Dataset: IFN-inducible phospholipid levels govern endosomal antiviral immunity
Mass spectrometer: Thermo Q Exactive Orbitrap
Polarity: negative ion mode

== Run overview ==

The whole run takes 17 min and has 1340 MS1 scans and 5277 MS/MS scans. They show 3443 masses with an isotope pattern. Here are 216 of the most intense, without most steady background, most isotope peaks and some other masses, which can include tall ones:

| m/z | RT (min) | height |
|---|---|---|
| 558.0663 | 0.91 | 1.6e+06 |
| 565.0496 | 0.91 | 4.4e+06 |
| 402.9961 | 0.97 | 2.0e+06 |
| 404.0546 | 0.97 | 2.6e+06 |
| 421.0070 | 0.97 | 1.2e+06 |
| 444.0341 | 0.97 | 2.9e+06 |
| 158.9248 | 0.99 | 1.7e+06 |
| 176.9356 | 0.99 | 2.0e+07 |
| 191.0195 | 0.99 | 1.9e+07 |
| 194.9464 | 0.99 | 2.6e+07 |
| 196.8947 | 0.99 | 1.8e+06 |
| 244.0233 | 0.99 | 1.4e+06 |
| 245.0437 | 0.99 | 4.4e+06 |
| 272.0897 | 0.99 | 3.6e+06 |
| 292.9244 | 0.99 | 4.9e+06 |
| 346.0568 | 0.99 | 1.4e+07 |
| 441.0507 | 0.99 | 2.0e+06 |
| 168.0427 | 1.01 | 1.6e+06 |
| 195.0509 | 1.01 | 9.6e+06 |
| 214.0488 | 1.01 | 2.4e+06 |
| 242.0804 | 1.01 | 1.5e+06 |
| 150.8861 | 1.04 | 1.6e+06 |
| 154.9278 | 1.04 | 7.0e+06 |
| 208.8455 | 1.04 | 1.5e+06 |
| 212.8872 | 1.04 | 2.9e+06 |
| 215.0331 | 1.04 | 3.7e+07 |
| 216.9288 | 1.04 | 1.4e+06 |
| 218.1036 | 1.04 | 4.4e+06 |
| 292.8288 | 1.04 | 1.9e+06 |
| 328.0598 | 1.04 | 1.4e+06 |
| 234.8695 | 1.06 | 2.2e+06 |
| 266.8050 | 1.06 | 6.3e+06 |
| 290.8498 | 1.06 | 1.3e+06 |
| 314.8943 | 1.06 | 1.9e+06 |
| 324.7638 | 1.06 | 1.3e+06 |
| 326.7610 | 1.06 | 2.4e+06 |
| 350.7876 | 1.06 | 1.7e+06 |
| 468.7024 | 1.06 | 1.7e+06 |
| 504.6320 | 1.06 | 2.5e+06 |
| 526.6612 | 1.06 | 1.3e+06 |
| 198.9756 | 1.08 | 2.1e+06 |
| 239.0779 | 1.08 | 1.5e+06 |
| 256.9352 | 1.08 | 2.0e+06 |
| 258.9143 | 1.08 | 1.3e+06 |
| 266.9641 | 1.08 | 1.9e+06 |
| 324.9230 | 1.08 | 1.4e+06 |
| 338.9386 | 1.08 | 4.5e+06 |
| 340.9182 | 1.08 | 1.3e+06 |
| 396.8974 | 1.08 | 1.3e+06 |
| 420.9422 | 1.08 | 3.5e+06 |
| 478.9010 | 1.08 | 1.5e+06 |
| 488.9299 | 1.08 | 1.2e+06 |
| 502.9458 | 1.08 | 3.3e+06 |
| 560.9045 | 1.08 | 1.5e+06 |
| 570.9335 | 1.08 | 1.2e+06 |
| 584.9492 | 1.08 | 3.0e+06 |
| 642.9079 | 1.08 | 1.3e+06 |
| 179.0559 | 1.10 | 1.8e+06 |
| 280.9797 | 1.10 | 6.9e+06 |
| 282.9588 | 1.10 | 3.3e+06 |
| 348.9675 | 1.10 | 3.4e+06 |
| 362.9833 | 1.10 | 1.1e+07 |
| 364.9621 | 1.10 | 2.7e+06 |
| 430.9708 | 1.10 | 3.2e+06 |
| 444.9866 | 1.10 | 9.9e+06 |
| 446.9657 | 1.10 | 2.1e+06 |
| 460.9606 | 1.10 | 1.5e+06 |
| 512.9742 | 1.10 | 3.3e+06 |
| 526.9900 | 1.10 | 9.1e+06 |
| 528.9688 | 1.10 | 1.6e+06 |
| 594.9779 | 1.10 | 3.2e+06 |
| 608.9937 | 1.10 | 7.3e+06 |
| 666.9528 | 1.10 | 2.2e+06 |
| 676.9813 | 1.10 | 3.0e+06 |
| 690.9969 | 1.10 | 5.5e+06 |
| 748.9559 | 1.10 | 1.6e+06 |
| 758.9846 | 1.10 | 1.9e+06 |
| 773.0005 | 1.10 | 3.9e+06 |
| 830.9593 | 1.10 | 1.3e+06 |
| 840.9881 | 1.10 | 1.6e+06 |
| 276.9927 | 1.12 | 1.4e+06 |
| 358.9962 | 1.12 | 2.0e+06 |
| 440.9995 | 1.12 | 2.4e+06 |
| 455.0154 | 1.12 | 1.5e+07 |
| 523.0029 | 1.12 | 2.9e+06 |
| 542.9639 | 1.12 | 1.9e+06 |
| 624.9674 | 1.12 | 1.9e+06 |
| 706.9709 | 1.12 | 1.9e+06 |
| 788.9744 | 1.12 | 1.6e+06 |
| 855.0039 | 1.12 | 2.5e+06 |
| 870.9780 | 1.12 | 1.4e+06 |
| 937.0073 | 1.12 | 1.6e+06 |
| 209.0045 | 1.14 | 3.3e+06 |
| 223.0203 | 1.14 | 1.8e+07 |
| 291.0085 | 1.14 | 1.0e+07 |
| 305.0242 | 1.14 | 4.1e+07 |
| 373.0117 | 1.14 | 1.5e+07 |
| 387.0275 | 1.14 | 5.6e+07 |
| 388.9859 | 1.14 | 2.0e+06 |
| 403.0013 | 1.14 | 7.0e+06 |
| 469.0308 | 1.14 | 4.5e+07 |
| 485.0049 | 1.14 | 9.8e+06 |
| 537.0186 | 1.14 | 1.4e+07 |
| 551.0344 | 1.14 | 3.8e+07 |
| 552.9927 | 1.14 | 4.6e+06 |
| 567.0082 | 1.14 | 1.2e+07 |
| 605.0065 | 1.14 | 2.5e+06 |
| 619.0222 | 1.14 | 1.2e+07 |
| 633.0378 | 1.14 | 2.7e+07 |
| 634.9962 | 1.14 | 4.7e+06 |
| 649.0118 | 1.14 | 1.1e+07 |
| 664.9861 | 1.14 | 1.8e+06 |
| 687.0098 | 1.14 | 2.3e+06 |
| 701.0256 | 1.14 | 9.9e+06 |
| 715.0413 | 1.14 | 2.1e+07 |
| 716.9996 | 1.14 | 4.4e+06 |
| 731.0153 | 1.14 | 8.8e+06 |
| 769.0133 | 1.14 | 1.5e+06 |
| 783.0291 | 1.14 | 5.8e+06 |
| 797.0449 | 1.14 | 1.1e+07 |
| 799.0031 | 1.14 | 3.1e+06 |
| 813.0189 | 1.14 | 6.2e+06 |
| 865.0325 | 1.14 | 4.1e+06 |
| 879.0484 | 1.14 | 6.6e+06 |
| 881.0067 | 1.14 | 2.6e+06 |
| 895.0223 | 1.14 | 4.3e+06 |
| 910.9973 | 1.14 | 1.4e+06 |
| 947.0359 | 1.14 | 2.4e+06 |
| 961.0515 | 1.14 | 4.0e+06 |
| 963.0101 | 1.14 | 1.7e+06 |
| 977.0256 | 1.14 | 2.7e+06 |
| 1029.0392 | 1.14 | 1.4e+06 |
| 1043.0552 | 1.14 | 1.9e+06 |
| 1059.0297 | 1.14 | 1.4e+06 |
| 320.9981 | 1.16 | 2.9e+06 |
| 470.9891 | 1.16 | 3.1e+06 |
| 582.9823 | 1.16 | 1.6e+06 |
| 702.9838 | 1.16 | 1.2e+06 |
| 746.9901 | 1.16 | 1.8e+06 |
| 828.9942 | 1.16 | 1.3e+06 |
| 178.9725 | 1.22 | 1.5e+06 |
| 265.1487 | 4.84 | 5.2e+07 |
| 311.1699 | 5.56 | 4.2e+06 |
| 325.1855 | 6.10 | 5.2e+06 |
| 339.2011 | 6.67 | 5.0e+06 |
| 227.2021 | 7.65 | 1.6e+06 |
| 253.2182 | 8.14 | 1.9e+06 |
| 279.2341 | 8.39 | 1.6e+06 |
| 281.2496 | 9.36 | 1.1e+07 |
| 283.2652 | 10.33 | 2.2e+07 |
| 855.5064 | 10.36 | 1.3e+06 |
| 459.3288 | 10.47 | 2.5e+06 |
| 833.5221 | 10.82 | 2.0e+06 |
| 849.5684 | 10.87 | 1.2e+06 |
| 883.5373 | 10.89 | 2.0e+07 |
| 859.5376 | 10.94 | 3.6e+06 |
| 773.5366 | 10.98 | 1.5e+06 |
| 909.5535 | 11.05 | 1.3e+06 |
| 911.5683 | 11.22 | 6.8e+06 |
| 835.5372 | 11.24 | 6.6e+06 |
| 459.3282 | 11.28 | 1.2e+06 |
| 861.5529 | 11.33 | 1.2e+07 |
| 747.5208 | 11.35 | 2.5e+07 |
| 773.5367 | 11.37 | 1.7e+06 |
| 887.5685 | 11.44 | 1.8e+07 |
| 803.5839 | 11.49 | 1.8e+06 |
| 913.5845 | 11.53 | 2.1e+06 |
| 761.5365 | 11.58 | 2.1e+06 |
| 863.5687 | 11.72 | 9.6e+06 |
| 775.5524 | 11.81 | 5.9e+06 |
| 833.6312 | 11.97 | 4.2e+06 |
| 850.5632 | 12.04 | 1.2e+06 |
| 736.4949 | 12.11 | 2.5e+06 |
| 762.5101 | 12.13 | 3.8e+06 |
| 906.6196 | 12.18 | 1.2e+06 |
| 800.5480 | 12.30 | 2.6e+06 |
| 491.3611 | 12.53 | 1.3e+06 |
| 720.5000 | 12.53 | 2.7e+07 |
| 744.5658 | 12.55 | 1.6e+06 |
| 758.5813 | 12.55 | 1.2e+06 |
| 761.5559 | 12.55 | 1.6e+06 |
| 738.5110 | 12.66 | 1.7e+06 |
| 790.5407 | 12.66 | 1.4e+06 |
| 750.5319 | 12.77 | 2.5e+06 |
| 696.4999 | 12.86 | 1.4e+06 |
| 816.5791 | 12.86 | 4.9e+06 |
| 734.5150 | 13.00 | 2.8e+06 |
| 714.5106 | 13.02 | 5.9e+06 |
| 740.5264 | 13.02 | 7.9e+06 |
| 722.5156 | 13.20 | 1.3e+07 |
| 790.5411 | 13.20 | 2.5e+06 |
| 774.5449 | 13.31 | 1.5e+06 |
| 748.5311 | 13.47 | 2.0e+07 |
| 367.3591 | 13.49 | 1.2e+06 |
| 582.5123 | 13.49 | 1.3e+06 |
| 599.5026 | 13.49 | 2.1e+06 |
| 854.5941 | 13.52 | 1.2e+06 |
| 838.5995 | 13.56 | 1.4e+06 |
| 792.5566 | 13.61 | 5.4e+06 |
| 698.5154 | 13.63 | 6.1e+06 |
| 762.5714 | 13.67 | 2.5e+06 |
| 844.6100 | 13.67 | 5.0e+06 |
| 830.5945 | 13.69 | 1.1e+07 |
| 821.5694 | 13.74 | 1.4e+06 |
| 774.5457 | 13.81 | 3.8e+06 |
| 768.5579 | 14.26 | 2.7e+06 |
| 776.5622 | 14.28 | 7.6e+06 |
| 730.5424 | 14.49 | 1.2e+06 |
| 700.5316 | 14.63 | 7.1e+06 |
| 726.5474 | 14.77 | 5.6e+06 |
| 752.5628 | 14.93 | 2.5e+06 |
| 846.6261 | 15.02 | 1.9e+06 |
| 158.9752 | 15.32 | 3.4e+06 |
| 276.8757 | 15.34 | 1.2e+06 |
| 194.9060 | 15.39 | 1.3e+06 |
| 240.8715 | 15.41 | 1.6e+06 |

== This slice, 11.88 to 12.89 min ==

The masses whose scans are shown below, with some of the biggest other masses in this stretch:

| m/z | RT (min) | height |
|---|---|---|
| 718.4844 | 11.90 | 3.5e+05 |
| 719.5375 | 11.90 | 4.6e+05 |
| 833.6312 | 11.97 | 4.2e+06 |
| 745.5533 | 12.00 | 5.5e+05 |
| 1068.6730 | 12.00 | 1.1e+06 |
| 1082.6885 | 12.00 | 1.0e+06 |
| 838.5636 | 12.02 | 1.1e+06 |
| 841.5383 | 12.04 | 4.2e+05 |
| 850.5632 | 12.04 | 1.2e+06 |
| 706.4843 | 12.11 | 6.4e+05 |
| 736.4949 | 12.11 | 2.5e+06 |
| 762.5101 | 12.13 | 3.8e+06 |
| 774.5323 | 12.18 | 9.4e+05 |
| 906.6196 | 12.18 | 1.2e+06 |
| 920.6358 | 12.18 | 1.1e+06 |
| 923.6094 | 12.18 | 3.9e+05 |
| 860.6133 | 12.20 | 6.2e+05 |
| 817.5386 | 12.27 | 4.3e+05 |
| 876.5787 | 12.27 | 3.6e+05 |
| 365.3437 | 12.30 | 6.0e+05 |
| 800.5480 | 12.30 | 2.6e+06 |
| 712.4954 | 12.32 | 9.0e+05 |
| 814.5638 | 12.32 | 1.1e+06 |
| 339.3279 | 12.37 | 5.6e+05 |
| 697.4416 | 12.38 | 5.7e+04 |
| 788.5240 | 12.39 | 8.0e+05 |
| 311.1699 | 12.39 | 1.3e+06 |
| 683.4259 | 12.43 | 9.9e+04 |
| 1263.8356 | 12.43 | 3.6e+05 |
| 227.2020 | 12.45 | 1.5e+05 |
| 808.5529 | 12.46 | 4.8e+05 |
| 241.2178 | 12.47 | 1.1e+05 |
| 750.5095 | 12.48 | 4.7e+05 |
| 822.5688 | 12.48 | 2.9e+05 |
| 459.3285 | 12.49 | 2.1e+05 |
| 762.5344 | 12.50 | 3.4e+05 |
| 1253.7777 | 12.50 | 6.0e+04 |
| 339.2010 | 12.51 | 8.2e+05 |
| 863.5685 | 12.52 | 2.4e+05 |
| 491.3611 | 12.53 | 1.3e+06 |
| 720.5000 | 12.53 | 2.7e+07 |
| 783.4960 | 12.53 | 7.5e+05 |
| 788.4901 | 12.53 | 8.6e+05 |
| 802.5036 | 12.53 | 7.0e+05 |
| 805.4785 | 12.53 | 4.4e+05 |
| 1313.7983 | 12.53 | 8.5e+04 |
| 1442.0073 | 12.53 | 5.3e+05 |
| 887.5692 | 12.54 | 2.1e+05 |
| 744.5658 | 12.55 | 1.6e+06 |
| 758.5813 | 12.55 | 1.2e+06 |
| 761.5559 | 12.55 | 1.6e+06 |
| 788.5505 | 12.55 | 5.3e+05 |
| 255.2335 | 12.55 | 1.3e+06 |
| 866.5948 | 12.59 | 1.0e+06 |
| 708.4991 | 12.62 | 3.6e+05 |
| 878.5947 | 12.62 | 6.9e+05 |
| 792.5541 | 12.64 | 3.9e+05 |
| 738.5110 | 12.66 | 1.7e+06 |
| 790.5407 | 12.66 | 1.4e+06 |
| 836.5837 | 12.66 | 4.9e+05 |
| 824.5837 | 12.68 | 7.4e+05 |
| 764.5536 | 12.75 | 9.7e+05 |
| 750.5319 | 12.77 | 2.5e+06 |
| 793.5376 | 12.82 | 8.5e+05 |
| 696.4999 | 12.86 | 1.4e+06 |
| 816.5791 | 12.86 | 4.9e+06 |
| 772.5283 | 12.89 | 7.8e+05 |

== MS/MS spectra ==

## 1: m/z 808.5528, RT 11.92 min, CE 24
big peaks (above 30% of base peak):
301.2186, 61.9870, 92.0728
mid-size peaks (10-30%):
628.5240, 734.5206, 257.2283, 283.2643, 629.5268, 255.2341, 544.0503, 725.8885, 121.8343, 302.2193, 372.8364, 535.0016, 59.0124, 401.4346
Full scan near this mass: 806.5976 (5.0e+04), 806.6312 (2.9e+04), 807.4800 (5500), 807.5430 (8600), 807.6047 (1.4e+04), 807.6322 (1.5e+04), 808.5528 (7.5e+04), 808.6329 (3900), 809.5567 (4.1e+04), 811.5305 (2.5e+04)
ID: Ion formula probably C45H79NO9P-.

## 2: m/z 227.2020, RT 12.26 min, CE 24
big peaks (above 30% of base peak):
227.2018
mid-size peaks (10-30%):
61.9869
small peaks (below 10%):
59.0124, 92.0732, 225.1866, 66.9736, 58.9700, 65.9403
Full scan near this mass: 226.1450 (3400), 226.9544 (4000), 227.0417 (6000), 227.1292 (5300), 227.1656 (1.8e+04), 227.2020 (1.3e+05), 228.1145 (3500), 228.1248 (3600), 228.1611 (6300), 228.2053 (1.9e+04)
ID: The ion is C14H27O2-. Possibly formed in the source.

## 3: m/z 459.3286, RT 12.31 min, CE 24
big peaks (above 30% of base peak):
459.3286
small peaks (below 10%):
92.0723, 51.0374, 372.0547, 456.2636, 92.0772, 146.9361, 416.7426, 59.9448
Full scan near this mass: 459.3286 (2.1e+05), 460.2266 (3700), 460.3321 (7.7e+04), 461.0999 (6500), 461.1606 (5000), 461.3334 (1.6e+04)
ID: The ion is C32H43O2-. Possibly formed in the source.

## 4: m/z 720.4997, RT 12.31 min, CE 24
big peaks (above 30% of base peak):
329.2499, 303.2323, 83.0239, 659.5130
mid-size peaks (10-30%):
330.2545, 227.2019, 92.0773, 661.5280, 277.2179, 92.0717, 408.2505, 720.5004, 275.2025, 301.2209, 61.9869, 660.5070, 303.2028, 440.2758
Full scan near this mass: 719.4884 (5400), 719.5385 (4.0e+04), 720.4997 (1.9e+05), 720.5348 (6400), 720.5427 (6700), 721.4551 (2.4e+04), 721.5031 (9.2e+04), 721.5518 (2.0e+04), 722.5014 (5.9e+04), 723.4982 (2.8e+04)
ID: The ion is C41H71NO7P-. This scan alone may not settle the call.

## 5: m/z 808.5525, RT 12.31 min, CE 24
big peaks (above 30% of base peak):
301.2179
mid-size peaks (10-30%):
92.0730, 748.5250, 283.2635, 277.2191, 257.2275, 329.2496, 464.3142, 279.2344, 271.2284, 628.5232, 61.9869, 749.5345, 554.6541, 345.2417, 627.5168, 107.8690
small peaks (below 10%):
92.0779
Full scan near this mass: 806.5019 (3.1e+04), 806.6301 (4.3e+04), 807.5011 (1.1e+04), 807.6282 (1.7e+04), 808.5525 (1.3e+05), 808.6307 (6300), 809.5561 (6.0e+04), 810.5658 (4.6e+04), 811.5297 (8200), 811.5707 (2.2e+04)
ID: Peaks explained: 627.5168 C44H67O2-, 329.2496 C22H33O2-, 301.2179 C20H29O2-, 279.2344 C18H31O2-, 271.2284 C16H31O3-, 257.2275 C19H29-. Ion formula probably C45H79NO9P-.

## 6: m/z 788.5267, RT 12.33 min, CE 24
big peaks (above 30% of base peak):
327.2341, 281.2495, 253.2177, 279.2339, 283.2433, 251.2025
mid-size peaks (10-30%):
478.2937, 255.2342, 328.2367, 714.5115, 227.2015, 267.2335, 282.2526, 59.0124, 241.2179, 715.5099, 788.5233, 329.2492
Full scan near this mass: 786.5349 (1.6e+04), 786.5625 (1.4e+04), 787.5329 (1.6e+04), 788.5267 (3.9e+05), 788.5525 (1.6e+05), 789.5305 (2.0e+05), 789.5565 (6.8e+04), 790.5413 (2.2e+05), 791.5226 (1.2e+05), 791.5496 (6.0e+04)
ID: Fragments: 327.2341 C22H31O2-, 283.2433 C21H31-, 281.2495 C18H33O2-, 279.2339 C18H31O2-, 253.2177 C16H29O2-, 251.2025 C16H27O2-. phosphatidylethanolamine; PE 18:1_22:6; C45H76NO8P; [M-H]-.

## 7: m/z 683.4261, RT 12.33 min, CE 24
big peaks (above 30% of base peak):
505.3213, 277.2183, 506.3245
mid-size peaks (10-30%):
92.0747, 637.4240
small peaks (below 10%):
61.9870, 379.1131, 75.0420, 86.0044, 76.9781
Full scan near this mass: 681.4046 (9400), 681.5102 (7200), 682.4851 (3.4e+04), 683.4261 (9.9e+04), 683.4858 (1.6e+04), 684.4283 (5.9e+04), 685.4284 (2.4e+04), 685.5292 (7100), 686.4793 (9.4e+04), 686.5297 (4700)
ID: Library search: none. Formula candidates: C34H59N4O10-, score 0.28.

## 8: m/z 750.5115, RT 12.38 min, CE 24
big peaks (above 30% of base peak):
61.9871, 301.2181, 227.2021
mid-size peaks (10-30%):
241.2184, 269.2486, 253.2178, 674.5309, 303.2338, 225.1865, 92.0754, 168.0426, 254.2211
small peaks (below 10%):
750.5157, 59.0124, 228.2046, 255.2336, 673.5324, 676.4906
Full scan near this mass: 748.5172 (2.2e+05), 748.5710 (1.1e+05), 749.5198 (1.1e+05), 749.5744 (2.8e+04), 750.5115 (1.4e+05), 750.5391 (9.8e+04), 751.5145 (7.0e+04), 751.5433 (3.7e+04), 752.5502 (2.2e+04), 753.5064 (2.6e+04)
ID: Ion formula probably C42H73NO8P-.

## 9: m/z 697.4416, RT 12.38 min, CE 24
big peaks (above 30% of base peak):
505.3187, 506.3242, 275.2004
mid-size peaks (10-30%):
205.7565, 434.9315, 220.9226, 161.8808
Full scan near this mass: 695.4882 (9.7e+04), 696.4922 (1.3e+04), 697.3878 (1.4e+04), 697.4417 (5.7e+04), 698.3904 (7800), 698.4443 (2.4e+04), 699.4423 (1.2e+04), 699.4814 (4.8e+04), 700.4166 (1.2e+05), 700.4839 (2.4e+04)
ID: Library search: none. Formula candidates: C35H61N4O10-, score 0.09.

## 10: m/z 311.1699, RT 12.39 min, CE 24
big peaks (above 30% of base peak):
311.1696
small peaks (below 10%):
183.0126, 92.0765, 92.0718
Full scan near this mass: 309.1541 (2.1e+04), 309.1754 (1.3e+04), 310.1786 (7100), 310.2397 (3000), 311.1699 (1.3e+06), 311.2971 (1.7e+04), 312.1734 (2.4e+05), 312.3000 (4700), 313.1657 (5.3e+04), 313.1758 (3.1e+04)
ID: C17H27O3S-; most likely C17H28O3S as [M-H]-. No structure assigned.
Ranked candidates for C17H28O3S [M-H]-: 4% 4-undecan-3-ylbenzenesulfonic acid, CCCCCCCCC(CC)c1ccc(S(=O)(=O)O)cc1; 4% C11-LAS, CCCCCCC(CCCC)c1ccc(S(=O)(=O)O)cc1; 3% 4-undecylbenzenesulfonic acid, CCCCCCCCCCCc1ccc(S(=O)(=O)O)cc1; 89% none of these

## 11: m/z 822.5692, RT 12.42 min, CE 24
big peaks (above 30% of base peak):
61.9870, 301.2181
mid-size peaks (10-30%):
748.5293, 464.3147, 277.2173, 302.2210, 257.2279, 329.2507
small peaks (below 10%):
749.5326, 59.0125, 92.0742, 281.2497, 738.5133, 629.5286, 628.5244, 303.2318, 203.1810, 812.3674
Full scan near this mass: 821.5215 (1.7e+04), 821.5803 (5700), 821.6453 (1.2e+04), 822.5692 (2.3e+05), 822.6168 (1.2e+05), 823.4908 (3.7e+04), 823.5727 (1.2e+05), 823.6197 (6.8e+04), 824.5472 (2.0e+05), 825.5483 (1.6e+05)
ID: Peaks explained: 748.5293 C43H75NO7P-, 464.3147 C23H47NO6P-, 301.2181 C20H29O2-, 281.2497 C18H33O2-, 277.2173 C18H29O2-, 257.2279 C19H29-. Ion formula probably C46H81NO9P-.

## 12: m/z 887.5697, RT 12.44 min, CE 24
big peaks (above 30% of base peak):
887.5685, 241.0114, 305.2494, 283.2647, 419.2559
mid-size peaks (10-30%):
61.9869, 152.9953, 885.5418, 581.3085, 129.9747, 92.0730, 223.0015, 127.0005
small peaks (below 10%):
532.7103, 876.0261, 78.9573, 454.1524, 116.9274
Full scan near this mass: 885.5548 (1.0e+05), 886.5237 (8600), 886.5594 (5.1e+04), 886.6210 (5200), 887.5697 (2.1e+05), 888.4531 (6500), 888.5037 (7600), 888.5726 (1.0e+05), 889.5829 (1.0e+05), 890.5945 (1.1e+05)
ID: Fragments: 305.2494 C20H33O2-, 283.2647 C18H35O2-, 241.0114 C6H10O8P-, 152.9953 C3H6O5P-. Fragments are those of a phosphatidylinositol. Mass fits PI 18:0_20:3, C47H85O13P, as [M-H]-.

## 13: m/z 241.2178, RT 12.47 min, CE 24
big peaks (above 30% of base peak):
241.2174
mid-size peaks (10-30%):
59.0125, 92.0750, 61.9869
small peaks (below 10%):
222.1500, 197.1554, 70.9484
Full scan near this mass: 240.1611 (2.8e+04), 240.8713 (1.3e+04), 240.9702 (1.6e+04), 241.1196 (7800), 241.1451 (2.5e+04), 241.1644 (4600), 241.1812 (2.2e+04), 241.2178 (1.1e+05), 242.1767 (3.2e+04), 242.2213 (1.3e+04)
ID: Ion formula probably C15H29O2-. Possibly formed in the source.

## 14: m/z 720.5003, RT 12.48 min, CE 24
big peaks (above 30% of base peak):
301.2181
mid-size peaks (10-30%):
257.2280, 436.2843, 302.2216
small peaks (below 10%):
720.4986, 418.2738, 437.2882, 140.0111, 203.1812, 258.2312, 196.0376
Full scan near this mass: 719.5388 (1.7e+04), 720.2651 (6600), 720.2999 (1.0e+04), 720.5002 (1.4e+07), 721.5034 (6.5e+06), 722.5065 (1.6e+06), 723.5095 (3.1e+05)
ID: Diagnostic: 301.2181 fatty acyl carboxylate 20:5. [M-H]- of C41H72NO7P. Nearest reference: PE O-36:6; the fit is partial.

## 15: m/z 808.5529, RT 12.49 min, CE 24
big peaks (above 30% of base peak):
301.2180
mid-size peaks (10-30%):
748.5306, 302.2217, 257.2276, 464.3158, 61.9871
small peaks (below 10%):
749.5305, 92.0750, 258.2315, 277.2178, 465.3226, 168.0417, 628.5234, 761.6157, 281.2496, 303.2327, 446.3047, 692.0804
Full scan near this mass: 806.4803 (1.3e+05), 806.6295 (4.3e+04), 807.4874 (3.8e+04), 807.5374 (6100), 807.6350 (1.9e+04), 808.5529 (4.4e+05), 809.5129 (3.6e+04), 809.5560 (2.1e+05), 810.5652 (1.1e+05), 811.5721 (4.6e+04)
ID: Peaks explained: 748.5306 C43H75NO7P-, 464.3158 C23H47NO6P-, 301.2180 C20H29O2-, 257.2276 C19H29-. The ion is C45H79NO9P-.

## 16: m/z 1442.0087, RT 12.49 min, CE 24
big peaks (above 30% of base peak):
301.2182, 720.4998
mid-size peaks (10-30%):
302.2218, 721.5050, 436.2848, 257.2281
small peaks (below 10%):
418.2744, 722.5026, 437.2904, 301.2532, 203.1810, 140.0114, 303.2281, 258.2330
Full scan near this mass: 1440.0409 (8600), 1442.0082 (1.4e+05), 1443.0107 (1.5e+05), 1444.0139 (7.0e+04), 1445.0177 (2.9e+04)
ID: Elutes with scan 14, and together they fit one molecule, C41H72NO7P, as [M-H]- there and [2M-H]- here. The ion is then C82H143N2O14P2-.

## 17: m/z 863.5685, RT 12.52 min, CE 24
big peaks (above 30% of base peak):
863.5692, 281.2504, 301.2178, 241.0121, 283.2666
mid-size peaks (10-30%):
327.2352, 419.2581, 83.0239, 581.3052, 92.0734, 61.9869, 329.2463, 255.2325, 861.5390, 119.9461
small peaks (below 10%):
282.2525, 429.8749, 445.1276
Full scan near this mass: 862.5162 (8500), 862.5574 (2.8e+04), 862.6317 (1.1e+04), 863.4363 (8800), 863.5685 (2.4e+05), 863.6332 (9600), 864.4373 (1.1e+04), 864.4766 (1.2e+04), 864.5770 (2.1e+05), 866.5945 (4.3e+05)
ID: Assigned product ions: 301.2178 C20H29O2-, 241.0121 C6H10O8P-. The ion is C45H84O13P-.

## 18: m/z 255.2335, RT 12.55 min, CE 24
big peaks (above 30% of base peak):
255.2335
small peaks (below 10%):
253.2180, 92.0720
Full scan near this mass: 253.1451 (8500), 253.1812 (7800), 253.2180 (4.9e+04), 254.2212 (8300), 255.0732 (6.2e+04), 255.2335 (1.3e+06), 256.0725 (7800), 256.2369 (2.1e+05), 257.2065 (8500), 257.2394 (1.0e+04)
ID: Ion formula probably C16H31O2-. Possibly formed in the source.

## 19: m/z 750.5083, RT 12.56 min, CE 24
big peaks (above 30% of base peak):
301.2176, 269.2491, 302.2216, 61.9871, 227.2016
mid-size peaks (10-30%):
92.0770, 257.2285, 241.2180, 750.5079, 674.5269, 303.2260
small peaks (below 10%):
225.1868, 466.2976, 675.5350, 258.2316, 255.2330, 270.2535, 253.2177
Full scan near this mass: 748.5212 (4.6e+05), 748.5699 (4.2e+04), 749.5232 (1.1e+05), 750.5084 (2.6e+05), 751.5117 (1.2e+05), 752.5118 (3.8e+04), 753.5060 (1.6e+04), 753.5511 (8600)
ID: Peaks explained: 301.2176 C20H29O2-, 269.2491 C17H33O2-, 257.2285 C19H29-, 227.2016 C14H27O2-. Ion formula probably C42H73NO8P-.

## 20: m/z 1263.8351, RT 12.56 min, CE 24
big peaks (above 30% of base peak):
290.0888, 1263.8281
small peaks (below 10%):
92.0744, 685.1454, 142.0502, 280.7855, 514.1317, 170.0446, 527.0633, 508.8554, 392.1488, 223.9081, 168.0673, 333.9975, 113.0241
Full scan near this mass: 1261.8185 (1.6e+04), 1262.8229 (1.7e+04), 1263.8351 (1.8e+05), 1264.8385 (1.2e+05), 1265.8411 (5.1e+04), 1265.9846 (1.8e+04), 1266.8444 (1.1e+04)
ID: Peaks explained: 514.1317 C32H20NO6-, 290.0888 C11H16NO8-. C65H119N2O21-; most likely C65H120N2O21 as [M-H]-. No structure assigned.
Ranked candidates for C65H120N2O21 [M-H]-: 11% GM3 d18:1/24:0, CCCCCCCCCCCCCC=CC(O)C(COC1OC(CO)C(OC2OC(CO)C(O)C(OC3(C(=O)O)CC(O)C(NC(C)=O)C(C(O)C(O)CO)O3)C2O)C(O)C1O)NC(=O)CCCCCCCCCCCCCCCCCCCCCCC; 9% GM3 d20:1/22:0, CCCCCCCCCCCCCCCC=CC(O)C(COC1OC(CO)C(OC2OC(CO)C(O)C(OC3(C(=O)O)CC(O)C(NC(C)=O)C(C(O)C(O)CO)O3)C2O)C(O)C1O)NC(=O)CCCCCCCCCCCCCCCCCCCCC; 80% none of these

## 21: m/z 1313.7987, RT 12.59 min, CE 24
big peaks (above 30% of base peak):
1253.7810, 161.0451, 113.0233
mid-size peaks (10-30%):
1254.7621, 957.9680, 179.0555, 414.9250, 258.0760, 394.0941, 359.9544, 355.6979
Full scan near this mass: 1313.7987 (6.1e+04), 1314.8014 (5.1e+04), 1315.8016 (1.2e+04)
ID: Fragments: 1254.7621 C62H112NO24-, 179.0555 C6H11O6-, 161.0451 C6H9O5-. Ion formula probably C64H117N2O25-.

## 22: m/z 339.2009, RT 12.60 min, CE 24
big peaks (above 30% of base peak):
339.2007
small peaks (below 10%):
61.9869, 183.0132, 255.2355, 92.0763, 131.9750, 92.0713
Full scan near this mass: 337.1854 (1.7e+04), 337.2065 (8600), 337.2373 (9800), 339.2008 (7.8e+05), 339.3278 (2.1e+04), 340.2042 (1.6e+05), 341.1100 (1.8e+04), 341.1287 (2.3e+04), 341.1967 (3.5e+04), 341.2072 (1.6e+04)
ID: Ion formula probably C19H31O3S-. This scan alone may not settle the call.

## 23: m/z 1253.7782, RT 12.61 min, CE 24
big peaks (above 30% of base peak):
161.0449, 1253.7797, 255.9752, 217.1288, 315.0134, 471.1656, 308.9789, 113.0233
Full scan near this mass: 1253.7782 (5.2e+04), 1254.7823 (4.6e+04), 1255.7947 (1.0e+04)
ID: Ion formula probably C62H113N2O23-.

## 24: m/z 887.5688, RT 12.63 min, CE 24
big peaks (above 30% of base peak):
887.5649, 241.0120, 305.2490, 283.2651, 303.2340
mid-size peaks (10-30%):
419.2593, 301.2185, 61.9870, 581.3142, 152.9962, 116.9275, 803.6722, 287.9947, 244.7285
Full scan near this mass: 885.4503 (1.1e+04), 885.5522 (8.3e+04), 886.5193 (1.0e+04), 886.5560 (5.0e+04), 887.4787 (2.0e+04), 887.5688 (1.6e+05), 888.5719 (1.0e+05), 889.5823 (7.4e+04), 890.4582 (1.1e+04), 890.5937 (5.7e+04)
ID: Fragment formulas: 305.2490 C20H33O2-, 283.2651 C18H35O2-, 241.0120 C6H10O8P-. [M-H]- of PI 18:0_20:3, C47H85O13P (rule-based lipid annotation).

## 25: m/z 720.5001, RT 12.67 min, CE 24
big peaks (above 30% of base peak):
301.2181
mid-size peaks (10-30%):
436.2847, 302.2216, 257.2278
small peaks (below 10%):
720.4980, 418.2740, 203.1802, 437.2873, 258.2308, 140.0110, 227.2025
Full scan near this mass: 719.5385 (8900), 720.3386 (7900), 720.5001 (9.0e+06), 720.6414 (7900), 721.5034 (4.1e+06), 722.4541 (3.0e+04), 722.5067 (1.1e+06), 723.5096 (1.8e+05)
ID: Assigned product ions: 436.2847 C21H43NO6P-, 418.2740 C21H41NO5P-, 301.2181 C20H29O2-, 257.2278 C19H29-. Tentatively the lipid PE O-36:6 (C41H72NO7P, [M-H]-).

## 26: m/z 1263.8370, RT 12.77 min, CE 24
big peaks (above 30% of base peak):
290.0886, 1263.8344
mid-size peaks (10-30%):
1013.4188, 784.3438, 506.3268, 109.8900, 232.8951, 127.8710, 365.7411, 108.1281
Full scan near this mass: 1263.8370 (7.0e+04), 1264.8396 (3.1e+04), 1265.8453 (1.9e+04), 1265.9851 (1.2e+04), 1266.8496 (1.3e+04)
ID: Ion formula probably C65H119N2O21-.
Ranked candidates for C65H120N2O21 [M-H]-: 22% GM3 d18:1/24:0, CCCCCCCCCCCCCC=CC(O)C(COC1OC(CO)C(OC2OC(CO)C(O)C(OC3(C(=O)O)CC(O)C(NC(C)=O)C(C(O)C(O)CO)O3)C2O)C(O)C1O)NC(=O)CCCCCCCCCCCCCCCCCCCCCCC; 8% GM3 d20:1/22:0, CCCCCCCCCCCCCCCC=CC(O)C(COC1OC(CO)C(OC2OC(CO)C(O)C(OC3(C(=O)O)CC(O)C(NC(C)=O)C(C(O)C(O)CO)O3)C2O)C(O)C1O)NC(=O)CCCCCCCCCCCCCCCCCCCCC; 4% GM3 d18:0/24:1, CCCCCCCCC=CCCCCCCCCCCCCCC(=O)NC(COC1OC(CO)C(OC2OC(CO)C(O)C(OC3(C(=O)O)CC(O)C(NC(C)=O)C(C(O)C(O)CO)O3)C2O)C(O)C1O)C(O)CCCCCCCCCCCCCCC; 66% none of these

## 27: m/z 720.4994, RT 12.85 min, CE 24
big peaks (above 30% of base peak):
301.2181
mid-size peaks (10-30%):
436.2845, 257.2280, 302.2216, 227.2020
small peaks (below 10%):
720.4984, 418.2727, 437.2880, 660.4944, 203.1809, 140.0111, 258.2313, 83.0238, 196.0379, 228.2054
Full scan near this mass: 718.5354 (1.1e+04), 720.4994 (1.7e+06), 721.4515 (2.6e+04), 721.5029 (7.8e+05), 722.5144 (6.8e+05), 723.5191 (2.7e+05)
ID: Assigned ions: 436.2845 C21H43NO6P-, 301.2181 C20H29O2-, 257.2280 C19H29-. The ion is C41H71NO7P-.

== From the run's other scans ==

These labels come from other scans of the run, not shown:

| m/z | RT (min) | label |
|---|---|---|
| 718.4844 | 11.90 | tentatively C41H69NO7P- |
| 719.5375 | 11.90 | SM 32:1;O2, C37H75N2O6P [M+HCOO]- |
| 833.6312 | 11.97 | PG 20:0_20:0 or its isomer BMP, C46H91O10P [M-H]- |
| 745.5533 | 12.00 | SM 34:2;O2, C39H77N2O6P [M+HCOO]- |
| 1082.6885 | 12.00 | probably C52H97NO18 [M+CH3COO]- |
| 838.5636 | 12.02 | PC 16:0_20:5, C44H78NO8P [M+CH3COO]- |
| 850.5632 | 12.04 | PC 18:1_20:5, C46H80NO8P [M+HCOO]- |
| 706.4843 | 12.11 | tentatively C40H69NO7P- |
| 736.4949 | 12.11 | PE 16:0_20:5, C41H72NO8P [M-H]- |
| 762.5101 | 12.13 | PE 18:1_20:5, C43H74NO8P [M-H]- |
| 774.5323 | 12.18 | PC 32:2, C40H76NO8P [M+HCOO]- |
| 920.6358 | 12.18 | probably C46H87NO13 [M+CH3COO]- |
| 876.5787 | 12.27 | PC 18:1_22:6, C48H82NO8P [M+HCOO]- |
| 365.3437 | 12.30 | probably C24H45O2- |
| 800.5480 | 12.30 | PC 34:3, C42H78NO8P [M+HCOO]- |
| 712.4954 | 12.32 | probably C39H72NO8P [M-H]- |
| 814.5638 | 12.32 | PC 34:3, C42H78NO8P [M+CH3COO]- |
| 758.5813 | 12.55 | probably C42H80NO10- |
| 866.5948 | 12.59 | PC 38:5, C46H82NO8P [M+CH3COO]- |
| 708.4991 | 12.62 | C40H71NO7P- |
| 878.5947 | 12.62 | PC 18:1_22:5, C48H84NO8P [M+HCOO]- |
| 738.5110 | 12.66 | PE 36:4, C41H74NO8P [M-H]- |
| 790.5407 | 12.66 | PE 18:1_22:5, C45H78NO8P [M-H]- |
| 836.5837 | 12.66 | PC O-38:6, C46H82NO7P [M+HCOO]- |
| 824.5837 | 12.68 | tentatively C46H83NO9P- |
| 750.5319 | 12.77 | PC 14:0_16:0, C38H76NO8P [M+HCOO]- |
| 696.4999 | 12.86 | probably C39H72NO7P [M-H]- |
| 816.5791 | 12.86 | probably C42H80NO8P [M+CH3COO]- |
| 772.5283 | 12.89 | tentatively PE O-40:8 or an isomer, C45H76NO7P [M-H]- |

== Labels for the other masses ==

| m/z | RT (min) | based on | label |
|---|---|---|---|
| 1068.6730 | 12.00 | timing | probably [M+HCOO]- of the molecule that gives 1082.6885 (C52H97NO18) |
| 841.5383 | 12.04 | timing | probably [M+NO3]- of the molecule that gives 838.5636 (PC 16:0_20:5) |
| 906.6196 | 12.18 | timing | probably [M+HCOO]- of the molecule that gives 920.6358 (C46H87NO13) |
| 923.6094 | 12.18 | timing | probably [M+NO3]- of the molecule that gives 920.6358 (C46H87NO13) |
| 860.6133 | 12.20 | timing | probably [M-H]- of the molecule that gives 920.6358 (C46H87NO13) |
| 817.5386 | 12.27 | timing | probably [M+NO3]- of the molecule that gives 800.5480 (PC 34:3) |
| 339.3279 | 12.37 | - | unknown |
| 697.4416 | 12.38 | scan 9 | unknown |
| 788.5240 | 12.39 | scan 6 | PE 18:1_22:6, C45H76NO8P [M-H]- |
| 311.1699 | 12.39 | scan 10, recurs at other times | probably C17H28O3S [M-H]- (perhaps background, or a peak's tail) |
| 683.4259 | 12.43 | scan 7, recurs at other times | unknown (perhaps background, or a peak's tail) |
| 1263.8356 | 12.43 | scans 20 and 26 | probably C65H120N2O21 [M-H]- |
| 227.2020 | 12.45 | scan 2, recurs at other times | probably C14H27O2- (perhaps background, or a peak's tail) |
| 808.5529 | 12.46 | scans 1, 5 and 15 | tentatively C45H79NO9P- |
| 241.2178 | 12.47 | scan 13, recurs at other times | tentatively C15H29O2- (perhaps background, or a peak's tail) |
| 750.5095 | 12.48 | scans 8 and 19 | tentatively C42H73NO8P- |
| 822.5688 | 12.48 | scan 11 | tentatively C46H81NO9P- |
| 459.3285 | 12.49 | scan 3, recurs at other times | probably C32H43O2- (perhaps background, or a peak's tail) |
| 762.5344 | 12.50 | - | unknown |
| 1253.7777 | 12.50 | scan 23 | tentatively C62H113N2O23- |
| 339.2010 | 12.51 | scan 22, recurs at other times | tentatively C19H31O3S- (perhaps background, or a peak's tail) |
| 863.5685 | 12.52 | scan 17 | probably C45H84O13P- |
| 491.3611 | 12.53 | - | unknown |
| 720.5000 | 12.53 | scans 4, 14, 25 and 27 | tentatively PE O-36:6 or an isomer, C41H72NO7P [M-H]- |
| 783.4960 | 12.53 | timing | probably [M+NO3]- of the molecule that gives 720.5000 (tentatively PE O-36:6 or an isomer) |
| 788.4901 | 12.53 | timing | probably [M-H+HCOONa]- of the molecule that gives 720.5000 (tentatively PE O-36:6 or an isomer) |
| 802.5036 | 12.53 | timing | probably [M-H+CH3COONa]- of the molecule that gives 720.5000 (tentatively PE O-36:6 or an isomer) |
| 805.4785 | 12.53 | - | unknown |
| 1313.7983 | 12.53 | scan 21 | tentatively C64H117N2O25- |
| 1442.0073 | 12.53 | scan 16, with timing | probably [2M-H]- of the molecule that gives 720.5000 (tentatively PE O-36:6 or an isomer) |
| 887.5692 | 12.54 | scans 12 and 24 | PI 18:0_20:3, C47H85O13P [M-H]- |
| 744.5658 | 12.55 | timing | probably [M+HCOO]- of the molecule that gives 758.5813 (C40H77NO8) |
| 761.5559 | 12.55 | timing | probably [M+NO3]- of the molecule that gives 758.5813 (C40H77NO8) |
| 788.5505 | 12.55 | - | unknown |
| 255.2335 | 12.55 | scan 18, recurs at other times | tentatively C16H31O2- (perhaps background, or a peak's tail) |
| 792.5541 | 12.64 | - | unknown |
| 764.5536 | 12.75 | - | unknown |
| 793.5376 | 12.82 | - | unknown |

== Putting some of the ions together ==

- At 12.00 min, 2 masses probably come from one molecule, C52H97NO18: 1082.6885 [M+CH3COO]- and 1068.6730 [M+HCOO]-.
- At 12.02 min, 2 masses probably come from one molecule, PC 16:0_20:5 (C44H78NO8P): 838.5636 [M+CH3COO]- and 841.5383 [M+NO3]-.
- At 12.18 min, 4 masses probably come from one molecule, C46H87NO13: 920.6358 [M+CH3COO]-, 860.6133 [M-H]-, 906.6196 [M+HCOO]- and 923.6094 [M+NO3]-.
- At 12.30 min, 2 masses probably come from one molecule, PC 34:3 (C42H78NO8P): 800.5480 [M+HCOO]- and 817.5386 [M+NO3]-.
- At 12.53 min, 5 masses probably come from one molecule, tentatively PE O-36:6 or an isomer (C41H72NO7P): 720.5000 [M-H]-, 783.4960 [M+NO3]-, 788.4901 [M-H+HCOONa]-, 802.5036 [M-H+CH3COONa]- and 1442.0073 [2M-H]-.
- At 12.55 min, 3 masses probably come from one molecule, C40H77NO8: 758.5813 [M+CH3COO]-, 744.5658 [M+HCOO]- and 761.5559 [M+NO3]-.